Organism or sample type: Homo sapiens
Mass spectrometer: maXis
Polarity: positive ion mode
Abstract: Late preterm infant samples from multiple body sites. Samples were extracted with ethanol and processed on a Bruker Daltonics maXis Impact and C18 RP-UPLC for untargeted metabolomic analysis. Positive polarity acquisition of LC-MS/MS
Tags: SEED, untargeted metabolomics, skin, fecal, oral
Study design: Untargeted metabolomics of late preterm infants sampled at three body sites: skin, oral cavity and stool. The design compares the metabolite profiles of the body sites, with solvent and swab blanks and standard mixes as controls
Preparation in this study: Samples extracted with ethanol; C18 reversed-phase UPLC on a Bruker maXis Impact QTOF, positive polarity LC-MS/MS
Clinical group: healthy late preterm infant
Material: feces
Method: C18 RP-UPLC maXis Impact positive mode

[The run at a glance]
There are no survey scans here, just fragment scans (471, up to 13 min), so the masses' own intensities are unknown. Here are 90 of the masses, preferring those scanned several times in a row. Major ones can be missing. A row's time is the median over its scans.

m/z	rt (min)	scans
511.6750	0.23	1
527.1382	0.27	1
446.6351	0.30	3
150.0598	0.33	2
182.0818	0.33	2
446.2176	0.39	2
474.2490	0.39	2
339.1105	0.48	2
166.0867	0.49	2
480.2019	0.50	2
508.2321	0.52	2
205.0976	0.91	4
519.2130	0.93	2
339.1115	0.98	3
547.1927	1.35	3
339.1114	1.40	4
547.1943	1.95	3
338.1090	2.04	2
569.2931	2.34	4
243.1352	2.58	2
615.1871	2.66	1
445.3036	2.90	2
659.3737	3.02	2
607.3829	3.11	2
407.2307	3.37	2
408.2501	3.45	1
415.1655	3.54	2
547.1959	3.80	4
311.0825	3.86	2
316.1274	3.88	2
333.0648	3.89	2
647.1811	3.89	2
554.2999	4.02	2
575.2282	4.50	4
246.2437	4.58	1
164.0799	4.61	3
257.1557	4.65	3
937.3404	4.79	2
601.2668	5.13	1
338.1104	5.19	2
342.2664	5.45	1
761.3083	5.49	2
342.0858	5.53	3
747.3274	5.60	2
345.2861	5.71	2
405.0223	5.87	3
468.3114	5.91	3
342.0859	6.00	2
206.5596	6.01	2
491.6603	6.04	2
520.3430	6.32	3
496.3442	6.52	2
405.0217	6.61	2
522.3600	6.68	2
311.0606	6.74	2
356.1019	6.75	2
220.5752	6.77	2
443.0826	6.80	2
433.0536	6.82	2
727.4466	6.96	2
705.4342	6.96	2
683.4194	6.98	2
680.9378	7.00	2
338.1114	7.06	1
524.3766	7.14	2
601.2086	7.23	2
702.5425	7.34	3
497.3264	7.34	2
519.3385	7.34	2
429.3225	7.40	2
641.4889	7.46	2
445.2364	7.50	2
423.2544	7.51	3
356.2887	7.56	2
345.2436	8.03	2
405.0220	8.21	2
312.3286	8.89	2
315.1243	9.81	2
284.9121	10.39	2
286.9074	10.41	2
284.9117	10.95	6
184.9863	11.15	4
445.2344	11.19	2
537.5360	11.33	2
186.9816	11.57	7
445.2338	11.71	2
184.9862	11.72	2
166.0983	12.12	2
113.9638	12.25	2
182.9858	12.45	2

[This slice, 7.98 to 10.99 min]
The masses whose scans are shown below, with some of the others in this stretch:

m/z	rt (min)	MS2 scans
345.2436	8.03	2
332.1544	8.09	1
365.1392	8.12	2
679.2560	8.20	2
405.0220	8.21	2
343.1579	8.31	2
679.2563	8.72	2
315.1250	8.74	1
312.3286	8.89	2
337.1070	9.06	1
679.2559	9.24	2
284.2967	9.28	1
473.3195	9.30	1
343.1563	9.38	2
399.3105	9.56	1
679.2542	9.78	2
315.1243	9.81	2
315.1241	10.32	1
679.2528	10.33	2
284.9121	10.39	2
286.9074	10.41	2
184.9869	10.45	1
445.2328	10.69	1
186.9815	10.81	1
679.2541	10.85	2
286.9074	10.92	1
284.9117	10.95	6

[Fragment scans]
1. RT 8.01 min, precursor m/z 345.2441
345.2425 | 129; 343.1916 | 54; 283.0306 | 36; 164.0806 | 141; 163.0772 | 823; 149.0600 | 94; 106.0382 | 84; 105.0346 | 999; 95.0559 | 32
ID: Ion formula probably C20H34NaO3+. Another ion of the same compound would help confirm this. Confidence 0.78.

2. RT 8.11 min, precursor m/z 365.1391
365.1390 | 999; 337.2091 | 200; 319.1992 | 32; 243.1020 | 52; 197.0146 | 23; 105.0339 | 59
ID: Composition C20H22NaO5+; not identified further. This scan alone may not settle the call.

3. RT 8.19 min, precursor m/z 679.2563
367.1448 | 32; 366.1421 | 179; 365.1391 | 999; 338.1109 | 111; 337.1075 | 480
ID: Tentative formulas, best first: C31H44NaO15+ 0.09. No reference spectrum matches.

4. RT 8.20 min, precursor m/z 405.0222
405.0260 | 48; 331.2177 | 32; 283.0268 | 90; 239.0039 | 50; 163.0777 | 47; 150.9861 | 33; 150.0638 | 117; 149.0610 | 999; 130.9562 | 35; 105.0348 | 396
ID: Tentative formulas, best first: C16H14NaO9S+ 0.22. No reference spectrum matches.

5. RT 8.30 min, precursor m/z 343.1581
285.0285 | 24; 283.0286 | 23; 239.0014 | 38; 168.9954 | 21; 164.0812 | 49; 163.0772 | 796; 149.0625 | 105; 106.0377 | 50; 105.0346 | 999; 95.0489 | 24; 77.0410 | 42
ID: Assigned ions: 163.0772 C10H11O2+, 105.0346 C7H5O+. [M+H]+ of C20H22O5; best candidate, uncertain: Di(propylene glycol) dibenzoate, CC(COCC(C)OC(=O)c1ccccc1)OC(=O)c1ccccc1. Confidence 0.60.
Chance of each structure for C20H22O5 [M+H]+:
- Di(propylene glycol) dibenzoate, CC(COCC(C)OC(=O)c1ccccc1)OC(=O)c1ccccc1 (60%)
- 2-(2-benzoyloxypropoxy)propyl benzoate, CC(COC(=O)c1ccccc1)OCC(C)OC(=O)c1ccccc1 (11%)
- 3-(3-benzoyloxypropoxy)propyl benzoate, O=C(OCCCOCCCOC(=O)c1ccccc1)c1ccccc1 (10%)
- 2-(1-benzoyloxypropan-2-yloxy)propyl benzoate, CC(COC(=O)c1ccccc1)OC(C)COC(=O)c1ccccc1 (9%)
- none of these (10%)

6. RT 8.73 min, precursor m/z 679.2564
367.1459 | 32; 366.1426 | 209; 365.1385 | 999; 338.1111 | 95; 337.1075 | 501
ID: Tentative formulas, best first: C33H43O15+ 0.18. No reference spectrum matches.

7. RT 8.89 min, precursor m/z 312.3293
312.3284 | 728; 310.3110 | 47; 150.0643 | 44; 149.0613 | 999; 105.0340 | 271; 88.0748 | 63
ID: Composition C20H42NO+; not identified further. This scan alone may not settle the call.

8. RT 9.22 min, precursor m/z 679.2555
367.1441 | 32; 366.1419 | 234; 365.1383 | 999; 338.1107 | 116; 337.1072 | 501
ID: Tentative formulas, best first: C40H39O10+ 0.21. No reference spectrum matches.

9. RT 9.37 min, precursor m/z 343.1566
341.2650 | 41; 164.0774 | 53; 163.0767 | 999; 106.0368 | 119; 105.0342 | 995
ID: Assigned ions: 163.0767 C10H11O2+, 105.0342 C7H5O+. [M+H]+ of C20H22O5; best candidate, uncertain: Di(propylene glycol) dibenzoate, CC(COCC(C)OC(=O)c1ccccc1)OC(=O)c1ccccc1. Confidence 0.61.
Chance of each structure for C20H22O5 [M+H]+:
- Di(propylene glycol) dibenzoate, CC(COCC(C)OC(=O)c1ccccc1)OC(=O)c1ccccc1 (61%)
- 2-(2-benzoyloxypropoxy)propyl benzoate, CC(COC(=O)c1ccccc1)OCC(C)OC(=O)c1ccccc1 (11%)
- 3-(3-benzoyloxypropoxy)propyl benzoate, O=C(OCCCOCCCOC(=O)c1ccccc1)c1ccccc1 (10%)
- 2-(1-benzoyloxypropan-2-yloxy)propyl benzoate, CC(COC(=O)c1ccccc1)OC(C)COC(=O)c1ccccc1 (9%)
- none of these (9%)

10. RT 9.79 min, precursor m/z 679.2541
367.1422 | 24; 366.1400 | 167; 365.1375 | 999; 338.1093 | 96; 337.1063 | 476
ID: Tentative formulas, best first: C40H39O10+ 0.21. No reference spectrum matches.

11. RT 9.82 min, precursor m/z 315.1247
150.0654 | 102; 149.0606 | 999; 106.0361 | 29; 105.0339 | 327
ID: [M+H]+ of C18H18O5; probably Diethylene glycol dibenzoate, O=C(OCCOCCOC(=O)c1ccccc1)c1ccccc1 or a near isomer. Confidence 0.89.
Chance of each structure for C18H18O5 [M+H]+:
- Diethylene glycol dibenzoate, O=C(OCCOCCOC(=O)c1ccccc1)c1ccccc1 (42%)
- none of these (58%)

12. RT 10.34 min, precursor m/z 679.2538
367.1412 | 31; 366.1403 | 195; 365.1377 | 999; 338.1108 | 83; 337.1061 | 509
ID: Tentative formulas, best first: C40H39O10+ 0.17. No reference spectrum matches.

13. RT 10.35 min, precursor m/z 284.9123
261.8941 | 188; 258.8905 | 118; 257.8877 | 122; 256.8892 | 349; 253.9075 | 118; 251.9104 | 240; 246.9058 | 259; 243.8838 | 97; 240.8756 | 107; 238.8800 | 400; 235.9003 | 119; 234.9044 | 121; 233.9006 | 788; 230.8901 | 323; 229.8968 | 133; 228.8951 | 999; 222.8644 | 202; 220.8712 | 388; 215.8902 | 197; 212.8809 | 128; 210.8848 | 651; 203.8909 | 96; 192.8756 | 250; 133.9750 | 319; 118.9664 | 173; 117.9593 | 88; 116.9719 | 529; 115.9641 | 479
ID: Likely inorganic or metal-containing ion. Confidence 0.80.

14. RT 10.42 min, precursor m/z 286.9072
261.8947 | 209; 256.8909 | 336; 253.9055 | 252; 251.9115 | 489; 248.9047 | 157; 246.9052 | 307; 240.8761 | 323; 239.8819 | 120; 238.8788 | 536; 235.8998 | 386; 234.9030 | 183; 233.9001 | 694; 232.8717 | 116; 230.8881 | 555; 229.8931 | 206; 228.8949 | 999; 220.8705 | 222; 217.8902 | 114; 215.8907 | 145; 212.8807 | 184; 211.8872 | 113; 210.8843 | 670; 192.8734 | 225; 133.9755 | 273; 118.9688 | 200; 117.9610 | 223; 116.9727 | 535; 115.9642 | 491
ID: Likely inorganic or metal-containing ion. Confidence 0.80.

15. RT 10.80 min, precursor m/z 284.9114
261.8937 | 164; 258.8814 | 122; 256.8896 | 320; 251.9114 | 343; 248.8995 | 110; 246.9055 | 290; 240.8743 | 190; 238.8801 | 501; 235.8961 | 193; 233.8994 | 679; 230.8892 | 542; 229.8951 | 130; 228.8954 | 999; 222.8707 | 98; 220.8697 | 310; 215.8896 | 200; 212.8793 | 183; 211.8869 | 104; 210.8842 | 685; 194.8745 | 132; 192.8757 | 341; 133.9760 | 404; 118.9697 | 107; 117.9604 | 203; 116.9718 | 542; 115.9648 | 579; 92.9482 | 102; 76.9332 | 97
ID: Likely inorganic or metal-containing ion. Confidence 0.80.

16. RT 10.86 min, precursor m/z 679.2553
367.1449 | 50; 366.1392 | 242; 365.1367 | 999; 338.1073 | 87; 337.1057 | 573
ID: Tentative formulas, best first: C28H43N2O17+ 0.09. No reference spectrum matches.

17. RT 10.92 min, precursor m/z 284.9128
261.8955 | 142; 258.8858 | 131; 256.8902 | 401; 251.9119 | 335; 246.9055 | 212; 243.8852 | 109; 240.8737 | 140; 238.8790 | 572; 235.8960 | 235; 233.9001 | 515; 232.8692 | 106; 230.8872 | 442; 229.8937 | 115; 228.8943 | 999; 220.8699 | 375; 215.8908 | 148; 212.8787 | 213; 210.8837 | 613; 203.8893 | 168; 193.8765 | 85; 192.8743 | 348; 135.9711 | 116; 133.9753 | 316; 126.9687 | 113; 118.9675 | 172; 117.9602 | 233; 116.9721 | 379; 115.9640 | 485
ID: Likely inorganic or metal-containing ion. Confidence 0.80.

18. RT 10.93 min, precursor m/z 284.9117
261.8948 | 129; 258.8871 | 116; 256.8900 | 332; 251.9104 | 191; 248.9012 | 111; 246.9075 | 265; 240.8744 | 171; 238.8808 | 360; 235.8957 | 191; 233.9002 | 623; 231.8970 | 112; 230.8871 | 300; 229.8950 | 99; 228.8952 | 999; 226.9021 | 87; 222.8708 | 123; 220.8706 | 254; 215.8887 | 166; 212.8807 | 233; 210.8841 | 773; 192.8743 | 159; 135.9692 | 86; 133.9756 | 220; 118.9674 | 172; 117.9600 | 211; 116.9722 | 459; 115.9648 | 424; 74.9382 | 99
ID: Likely inorganic or metal-containing ion. Confidence 0.80.

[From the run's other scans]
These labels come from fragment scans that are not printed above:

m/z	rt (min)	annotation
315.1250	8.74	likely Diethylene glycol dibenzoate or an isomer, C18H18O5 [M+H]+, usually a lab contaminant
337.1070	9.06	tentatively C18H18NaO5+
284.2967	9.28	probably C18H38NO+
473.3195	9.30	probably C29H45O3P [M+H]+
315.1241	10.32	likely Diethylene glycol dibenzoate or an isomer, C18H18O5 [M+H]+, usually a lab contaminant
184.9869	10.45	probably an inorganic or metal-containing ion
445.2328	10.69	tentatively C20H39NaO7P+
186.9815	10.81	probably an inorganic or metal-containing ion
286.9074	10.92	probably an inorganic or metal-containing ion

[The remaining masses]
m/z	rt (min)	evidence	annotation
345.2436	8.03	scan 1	tentatively C20H34NaO3+
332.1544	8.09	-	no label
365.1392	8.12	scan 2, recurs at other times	probably C20H22NaO5+ (perhaps background, or a peak's tail)
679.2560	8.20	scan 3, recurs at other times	no label (perhaps background, or a peak's tail)
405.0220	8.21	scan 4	no label
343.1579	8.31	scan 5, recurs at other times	tentatively Di(propylene glycol) dibenzoate, C20H22O5 [M+H]+, usually a lab contaminant (perhaps background, or a peak's tail)
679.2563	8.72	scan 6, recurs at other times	no label (perhaps background, or a peak's tail)
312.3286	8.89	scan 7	probably C20H42NO+
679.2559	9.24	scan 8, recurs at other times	no label (perhaps background, or a peak's tail)
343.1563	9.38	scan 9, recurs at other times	tentatively Di(propylene glycol) dibenzoate, C20H22O5 [M+H]+, usually a lab contaminant (perhaps background, or a peak's tail)
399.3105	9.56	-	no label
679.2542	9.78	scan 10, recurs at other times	no label (perhaps background, or a peak's tail)
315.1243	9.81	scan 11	likely Diethylene glycol dibenzoate or an isomer, C18H18O5 [M+H]+, usually a lab contaminant
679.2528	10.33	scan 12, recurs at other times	no label (perhaps background, or a peak's tail)
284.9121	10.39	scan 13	probably an inorganic or metal-containing ion
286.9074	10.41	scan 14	probably an inorganic or metal-containing ion
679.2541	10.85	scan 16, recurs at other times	no label (perhaps background, or a peak's tail)
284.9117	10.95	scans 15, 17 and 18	probably an inorganic or metal-containing ion